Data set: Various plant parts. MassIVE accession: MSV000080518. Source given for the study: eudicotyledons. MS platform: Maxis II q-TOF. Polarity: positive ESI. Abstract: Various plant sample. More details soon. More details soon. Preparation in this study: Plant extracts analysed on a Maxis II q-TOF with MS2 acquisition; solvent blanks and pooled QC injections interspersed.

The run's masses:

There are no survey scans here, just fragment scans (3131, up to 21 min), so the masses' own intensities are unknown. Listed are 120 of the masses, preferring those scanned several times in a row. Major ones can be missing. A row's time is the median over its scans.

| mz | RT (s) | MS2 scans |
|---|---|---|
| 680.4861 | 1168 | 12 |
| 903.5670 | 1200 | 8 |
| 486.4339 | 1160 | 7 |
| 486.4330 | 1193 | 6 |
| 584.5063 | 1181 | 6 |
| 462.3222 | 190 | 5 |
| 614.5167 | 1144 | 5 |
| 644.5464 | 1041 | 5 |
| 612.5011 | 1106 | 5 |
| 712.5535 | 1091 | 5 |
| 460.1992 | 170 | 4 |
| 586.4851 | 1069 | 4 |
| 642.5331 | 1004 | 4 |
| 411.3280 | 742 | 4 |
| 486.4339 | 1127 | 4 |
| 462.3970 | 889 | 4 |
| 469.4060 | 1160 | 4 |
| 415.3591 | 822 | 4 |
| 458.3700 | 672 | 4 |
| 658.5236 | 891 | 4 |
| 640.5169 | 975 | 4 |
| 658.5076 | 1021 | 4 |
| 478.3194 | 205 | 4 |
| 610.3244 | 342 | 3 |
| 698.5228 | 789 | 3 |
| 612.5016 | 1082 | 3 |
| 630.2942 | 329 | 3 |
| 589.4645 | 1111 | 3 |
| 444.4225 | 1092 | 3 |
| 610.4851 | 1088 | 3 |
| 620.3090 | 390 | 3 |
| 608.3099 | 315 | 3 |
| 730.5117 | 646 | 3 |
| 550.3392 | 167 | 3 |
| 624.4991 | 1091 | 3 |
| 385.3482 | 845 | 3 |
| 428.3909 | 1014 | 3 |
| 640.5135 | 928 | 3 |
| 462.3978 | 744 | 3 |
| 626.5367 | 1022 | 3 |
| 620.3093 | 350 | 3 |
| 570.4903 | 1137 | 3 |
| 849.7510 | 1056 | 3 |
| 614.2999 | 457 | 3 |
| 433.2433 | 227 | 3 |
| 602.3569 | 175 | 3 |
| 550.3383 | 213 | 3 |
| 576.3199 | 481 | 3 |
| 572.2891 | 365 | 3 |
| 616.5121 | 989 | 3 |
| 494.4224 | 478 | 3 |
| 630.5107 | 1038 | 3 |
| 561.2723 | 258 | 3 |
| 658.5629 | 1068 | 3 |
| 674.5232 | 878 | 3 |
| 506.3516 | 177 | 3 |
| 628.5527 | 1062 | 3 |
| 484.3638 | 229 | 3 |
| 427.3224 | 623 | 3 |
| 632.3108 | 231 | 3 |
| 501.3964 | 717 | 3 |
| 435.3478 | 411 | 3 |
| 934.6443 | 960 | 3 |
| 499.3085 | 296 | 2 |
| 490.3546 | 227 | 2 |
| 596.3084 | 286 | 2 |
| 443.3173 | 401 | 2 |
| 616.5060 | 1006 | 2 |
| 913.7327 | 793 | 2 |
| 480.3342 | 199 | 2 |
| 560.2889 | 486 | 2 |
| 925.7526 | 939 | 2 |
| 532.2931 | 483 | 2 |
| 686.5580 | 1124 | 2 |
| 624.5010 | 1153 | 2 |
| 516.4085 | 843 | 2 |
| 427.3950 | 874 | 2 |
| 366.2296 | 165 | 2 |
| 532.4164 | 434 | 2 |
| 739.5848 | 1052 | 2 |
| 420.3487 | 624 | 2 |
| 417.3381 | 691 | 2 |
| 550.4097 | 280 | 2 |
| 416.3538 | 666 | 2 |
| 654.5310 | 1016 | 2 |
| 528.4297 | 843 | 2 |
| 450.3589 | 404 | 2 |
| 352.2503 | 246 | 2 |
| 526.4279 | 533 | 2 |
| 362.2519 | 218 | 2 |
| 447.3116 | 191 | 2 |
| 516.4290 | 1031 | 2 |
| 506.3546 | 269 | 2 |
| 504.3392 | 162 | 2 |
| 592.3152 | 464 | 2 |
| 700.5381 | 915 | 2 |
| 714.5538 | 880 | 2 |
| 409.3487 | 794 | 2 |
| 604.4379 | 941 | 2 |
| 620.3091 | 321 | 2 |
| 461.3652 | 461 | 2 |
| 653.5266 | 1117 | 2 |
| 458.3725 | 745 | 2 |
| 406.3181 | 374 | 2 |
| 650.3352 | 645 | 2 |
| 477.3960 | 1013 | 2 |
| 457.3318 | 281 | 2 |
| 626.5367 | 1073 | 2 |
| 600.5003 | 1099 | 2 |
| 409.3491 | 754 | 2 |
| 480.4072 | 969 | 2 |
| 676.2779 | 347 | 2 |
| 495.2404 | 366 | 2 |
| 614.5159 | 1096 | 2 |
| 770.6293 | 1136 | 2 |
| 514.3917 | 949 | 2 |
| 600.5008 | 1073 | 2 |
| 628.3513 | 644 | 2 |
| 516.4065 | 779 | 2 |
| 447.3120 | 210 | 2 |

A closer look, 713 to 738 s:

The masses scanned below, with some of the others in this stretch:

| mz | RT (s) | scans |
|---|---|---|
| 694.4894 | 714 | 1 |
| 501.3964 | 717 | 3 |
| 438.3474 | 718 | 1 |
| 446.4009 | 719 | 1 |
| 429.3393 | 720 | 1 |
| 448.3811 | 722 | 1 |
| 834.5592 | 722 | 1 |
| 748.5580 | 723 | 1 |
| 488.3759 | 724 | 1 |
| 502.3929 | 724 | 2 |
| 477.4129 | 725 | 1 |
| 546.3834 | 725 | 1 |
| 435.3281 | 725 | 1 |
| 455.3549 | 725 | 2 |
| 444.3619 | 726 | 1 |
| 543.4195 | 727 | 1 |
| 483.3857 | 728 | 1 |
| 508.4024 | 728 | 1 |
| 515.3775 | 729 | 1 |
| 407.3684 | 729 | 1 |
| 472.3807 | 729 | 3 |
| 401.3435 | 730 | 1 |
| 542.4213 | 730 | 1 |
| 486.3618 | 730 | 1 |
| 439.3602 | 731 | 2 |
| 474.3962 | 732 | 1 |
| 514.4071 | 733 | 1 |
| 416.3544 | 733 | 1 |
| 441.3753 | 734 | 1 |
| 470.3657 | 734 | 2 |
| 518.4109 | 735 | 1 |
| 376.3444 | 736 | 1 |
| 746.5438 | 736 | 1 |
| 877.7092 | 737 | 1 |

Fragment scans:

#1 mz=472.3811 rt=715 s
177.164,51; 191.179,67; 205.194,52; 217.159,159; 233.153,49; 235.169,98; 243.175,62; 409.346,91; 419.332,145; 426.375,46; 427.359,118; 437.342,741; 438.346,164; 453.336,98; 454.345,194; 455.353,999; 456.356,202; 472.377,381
Peaks explained: 455.353 C30H47O3+, 437.342 C30H45O2+, 427.359 C29H47O2+, 419.332 C30H43O+, 235.169 C15H23O2+, 217.159 C15H21O+. Ion formula C30H50NO3+; adduct and structure open. (p = 1.00)

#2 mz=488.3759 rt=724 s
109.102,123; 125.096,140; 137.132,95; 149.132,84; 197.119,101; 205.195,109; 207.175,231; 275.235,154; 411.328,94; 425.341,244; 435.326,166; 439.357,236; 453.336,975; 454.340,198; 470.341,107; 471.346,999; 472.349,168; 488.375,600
Fragment formulas: 471.346 C30H47O4+, 453.336 C30H45O3+. Ion formula C30H50NO4+; adduct and structure open. (p = 1.00)

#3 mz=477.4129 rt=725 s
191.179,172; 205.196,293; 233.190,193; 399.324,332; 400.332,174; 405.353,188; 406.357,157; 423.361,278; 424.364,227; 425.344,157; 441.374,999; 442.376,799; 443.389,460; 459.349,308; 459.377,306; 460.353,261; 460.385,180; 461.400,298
Losses from the precursor: NH3 to 460.385. Tentative composition C30H54NO3+. The selected precursor is its M+1 isotope peak.

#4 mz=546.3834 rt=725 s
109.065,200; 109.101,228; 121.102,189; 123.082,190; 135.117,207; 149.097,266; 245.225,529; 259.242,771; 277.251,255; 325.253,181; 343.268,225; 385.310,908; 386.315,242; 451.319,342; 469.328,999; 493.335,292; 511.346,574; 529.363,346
Losses from the precursor: H2O + NH3 to 511.346. Low-mass fragments fit 149.097 C10H13O+, 109.101 C8H13+, 109.065 C7H9O+. No confident formula. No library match.

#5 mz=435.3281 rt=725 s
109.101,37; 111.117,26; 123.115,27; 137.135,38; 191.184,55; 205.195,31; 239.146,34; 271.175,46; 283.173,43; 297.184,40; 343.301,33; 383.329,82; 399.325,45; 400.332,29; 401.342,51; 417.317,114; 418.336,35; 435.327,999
Losses from the precursor: H2O to 417.317. Peaks explained: 417.317 C30H41O+, 297.184 C20H25O2+, 109.101 C8H13+. Tentative composition C30H43O2+.

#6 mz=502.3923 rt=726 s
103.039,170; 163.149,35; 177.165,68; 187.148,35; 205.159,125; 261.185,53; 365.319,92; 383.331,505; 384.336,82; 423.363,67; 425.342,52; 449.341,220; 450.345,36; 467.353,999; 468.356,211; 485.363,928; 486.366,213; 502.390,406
Assigned product ions: 485.363 C31H49O4+, 467.353 C31H47O3+, 449.341 C31H45O2+, 383.331 C27H43O+, 205.159 C14H21O+, 103.039 C4H7O3+. Ion formula C31H52NO4+; adduct and structure open. (p = 0.99)

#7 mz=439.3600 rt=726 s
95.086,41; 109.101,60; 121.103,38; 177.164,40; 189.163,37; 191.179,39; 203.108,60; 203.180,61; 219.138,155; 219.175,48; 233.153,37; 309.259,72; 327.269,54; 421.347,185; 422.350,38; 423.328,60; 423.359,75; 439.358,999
Assigned ions: 421.347 C30H45O+, 219.138 C14H19O2+. Ion formula C30H47O2+; adduct and structure open. (p = 1.00)

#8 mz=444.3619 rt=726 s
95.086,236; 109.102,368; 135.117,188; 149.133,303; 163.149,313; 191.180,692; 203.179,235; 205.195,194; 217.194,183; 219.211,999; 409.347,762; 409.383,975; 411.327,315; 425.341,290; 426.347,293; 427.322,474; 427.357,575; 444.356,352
Low-mass fragments fit 109.102 C8H13+, 95.086 C7H11+. No confident formula. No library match.

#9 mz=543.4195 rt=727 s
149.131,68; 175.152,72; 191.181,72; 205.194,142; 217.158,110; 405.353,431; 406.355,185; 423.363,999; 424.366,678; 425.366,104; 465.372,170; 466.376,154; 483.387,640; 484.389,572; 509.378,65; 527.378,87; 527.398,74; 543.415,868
Losses from the precursor: C6H6 to 465.372. Tentative composition C33H55N2O4+. Another ion of the same compound would help confirm this. (p = 0.76)

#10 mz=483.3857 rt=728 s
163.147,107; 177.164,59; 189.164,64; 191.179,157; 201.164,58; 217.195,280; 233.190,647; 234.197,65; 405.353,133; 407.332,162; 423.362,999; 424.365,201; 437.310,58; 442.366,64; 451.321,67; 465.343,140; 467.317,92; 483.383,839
Losses from the precursor: C2H4O2 to 423.362. Fragment formulas: 423.362 C30H47O+, 407.332 C29H43O+, 405.353 C30H45+, 233.190 C16H25O+, 217.195 C16H25+, 177.164 C13H21+. Likely formula C32H50O3 ([M+H]+, ion C32H51O3+). (p = 0.85) Class: Prenol lipids.

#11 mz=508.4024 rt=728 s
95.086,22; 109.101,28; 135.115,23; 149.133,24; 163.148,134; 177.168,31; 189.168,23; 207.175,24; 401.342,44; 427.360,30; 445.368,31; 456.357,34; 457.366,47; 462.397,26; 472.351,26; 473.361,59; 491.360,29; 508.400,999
Fragment formulas: 473.361 C30H49O4+, 445.368 C29H49O3+, 427.360 C29H47O2+, 401.342 C27H45O2+, 207.175 C14H23O+, 109.101 C8H13+. Tentative composition C30H54NO5+. (p = 0.86)

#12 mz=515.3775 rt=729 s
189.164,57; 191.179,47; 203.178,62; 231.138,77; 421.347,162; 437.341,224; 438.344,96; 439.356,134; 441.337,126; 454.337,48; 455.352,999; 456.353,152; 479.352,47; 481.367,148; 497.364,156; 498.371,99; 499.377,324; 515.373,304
Losses from the precursor: H2O to 497.364, C2H4O2 to 455.352. Assigned product ions: 497.364 C32H49O4+, 455.352 C30H47O3+, 441.337 C29H45O3+, 439.356 C30H47O2+, 437.341 C30H45O2+, 421.347 C30H45O+. Likely formula C32H50O5 ([M+H]+, ion C32H51O5+). (p = 0.72)

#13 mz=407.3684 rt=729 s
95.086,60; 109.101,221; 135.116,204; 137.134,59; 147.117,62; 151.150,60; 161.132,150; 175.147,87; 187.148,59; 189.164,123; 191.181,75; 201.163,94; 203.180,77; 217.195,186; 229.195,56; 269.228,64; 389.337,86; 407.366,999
Assigned product ions: 217.195 C16H25+, 201.163 C15H21+, 109.101 C8H13+. Ion formula C30H47+; adduct and structure open. (p = 0.96).
Possible structures for C30H50O2 [M+H-2H2O]+ (probability):
- Betulin, C=C(C)C1CCC2(CO)CCC3(C)C(CCC4C5(C)CCC(O)C(C)(C)C5CCC43C)C12 (13%)
- something else (87%)

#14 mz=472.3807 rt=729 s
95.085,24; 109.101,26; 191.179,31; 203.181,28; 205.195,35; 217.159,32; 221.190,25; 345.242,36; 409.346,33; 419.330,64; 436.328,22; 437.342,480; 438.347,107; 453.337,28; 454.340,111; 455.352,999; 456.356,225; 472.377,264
Assigned product ions: 455.352 C30H47O3+, 437.342 C30H45O2+, 419.330 C30H43O+. Ion formula C30H50NO3+; adduct and structure open. (p = 1.00)

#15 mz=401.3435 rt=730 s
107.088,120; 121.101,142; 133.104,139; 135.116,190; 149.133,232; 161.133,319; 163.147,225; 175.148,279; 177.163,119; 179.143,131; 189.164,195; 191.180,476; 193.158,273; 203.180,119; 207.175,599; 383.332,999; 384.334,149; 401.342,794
Losses from the precursor: H2O to 383.332. Fragments: 383.332 C27H43O+, 207.175 C14H23O+. Likely formula C27H44O2 ([M+H]+, ion C27H45O2+). (p = 0.80).
Possible structures for C27H44O2 [M+H]+ (probability):
- CC1(C)C(O)CCC2(C)C1CCC1(C)C2CCC2C1(C)CCC1(C)CCC3OC321 (10%)
- CC12CCC(=O)C1C1CCC3C4(C)CCC(O)C(C)(C)C4CCC3(C)C1(C)CC2 (9%)
- something else (81%)

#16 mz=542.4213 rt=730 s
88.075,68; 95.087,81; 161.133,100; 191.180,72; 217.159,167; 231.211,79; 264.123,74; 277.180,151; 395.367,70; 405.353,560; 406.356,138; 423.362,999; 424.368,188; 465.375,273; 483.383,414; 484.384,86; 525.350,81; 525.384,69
Assigned product ions: 423.362 C30H47O+, 405.353 C30H45+. Tentative composition C34H56NO4+. (p = 0.81)

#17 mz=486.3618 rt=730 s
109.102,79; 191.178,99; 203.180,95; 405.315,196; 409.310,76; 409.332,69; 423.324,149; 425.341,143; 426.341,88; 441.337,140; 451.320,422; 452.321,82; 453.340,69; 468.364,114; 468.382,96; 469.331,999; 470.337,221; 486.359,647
Assigned product ions: 469.331 C30H45O4+, 451.320 C30H43O3+, 441.337 C29H45O3+, 425.341 C29H45O2+, 423.324 C29H43O2+, 405.315 C29H41O+. Likely formula C30H44O4 ([M+NH4]+, ion C30H48NO4+). (p = 0.91)

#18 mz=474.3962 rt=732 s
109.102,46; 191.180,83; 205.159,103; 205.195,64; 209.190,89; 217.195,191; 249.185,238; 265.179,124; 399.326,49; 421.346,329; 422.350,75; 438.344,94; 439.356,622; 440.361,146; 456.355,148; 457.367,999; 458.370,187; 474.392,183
Ion formula C30H52NO3+; adduct and structure open. (p = 1.00)

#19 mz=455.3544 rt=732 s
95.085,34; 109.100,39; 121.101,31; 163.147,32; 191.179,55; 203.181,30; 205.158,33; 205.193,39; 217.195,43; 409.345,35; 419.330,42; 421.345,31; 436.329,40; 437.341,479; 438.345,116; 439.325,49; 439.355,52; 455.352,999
Assigned product ions: 437.341 C30H45O2+, 419.330 C30H43O+, 217.195 C16H25+, 109.100 C8H13+. Ion formula C30H47O3+; adduct and structure open. (p = 1.00)

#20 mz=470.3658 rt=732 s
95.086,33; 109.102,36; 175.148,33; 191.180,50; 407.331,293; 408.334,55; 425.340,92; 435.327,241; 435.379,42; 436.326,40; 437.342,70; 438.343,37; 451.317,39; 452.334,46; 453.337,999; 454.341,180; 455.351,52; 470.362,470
Assigned ions: 453.337 C30H45O3+, 435.327 C30H43O2+, 425.340 C29H45O2+, 407.331 C29H43O+. Likely formula C30H44O3 ([M+NH4]+, ion C30H48NO3+). (p = 0.94)

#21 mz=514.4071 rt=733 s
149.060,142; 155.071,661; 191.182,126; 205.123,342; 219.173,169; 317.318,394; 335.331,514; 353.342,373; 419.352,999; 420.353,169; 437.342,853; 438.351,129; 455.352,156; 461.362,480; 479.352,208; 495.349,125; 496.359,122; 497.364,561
Low-mass fragments fit 155.071 C8H11O3+. No confident formula. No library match.

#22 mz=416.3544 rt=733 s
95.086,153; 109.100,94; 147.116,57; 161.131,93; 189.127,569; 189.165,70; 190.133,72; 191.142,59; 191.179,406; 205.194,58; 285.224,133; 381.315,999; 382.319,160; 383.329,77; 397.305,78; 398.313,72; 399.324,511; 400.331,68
Fragment formulas: 399.324 C27H43O2+, 381.315 C27H41O+, 189.127 C13H17O+, 95.086 C7H11+. Ion formula C27H46NO2+; adduct and structure open. (p = 1.00)

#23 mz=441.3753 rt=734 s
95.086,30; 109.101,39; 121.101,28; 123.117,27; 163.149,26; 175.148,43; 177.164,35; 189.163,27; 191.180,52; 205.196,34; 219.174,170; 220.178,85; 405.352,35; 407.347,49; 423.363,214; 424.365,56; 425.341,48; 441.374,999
Likely formula C30H48O2 ([M+H]+, ion C30H49O2+). (p = 0.92)

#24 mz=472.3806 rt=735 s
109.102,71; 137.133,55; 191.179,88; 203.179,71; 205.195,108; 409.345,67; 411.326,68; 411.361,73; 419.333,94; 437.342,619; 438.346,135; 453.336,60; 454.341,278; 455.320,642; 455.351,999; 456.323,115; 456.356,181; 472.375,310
Assigned product ions: 455.351 C30H47O3+, 437.342 C30H45O2+. Likely formula C30H46O3 ([M+NH4]+, ion C30H50NO3+). (p = 0.93)

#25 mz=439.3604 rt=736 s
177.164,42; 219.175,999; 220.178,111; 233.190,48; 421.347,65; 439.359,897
Peaks explained: 421.347 C30H45O+, 233.190 C16H25O+, 219.175 C15H23O+, 177.164 C13H21+. Ion formula C30H47O2+; adduct and structure open. (p = 1.00) Class: Prenol lipids.

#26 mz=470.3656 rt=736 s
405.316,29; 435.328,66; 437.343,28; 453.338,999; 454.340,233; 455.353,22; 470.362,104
Fragment formulas: 453.338 C30H45O3+, 435.328 C30H43O2+. Likely formula C30H44O3 ([M+NH4]+, ion C30H48NO3+). (p = 0.96)

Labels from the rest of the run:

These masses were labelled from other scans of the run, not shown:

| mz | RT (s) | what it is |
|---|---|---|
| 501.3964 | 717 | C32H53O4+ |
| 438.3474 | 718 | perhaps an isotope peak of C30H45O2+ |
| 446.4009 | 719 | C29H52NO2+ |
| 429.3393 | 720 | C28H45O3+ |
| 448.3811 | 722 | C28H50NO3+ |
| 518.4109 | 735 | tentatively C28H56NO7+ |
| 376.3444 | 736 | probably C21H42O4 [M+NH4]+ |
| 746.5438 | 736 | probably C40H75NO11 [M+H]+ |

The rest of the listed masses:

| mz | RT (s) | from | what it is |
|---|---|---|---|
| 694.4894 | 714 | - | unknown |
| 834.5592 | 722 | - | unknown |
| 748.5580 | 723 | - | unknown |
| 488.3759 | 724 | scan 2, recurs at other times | C30H50NO4+ (perhaps background, or a peak's tail) |
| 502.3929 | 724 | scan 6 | C31H52NO4+ |
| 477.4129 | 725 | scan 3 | perhaps an isotope peak of C30H54NO3+ |
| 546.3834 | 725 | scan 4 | unknown |
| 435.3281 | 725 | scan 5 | tentatively C30H43O2+ |
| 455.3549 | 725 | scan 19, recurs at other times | C30H47O3+ (perhaps background, or a peak's tail) |
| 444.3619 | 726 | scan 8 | unknown |
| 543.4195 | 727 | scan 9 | tentatively C33H55N2O4+ |
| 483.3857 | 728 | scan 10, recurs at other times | probably C32H50O3 [M+H]+ (perhaps background, or a peak's tail) |
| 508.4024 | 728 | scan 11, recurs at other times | tentatively C30H54NO5+ (perhaps background, or a peak's tail) |
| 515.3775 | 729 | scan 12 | probably C32H50O5 [M+H]+ |
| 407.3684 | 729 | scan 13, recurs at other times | C30H47+ (perhaps background, or a peak's tail) |
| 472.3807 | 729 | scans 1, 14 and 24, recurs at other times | probably C30H46O3 [M+NH4]+ (perhaps background, or a peak's tail) |
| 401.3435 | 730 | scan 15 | probably C27H44O2 [M+H]+ |
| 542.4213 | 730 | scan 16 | tentatively C34H56NO4+ |
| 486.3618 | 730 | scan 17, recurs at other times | probably C30H44O4 [M+NH4]+ (perhaps background, or a peak's tail) |
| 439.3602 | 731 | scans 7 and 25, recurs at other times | C30H47O2+ (perhaps background, or a peak's tail) |
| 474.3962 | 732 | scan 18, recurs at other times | C30H52NO3+ (perhaps background, or a peak's tail) |
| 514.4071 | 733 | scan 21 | unknown |
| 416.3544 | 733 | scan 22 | C27H46NO2+ |
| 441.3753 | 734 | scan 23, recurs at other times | probably C30H48O2 [M+H]+ (perhaps background, or a peak's tail) |
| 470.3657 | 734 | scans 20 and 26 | probably C30H44O3 [M+NH4]+ |
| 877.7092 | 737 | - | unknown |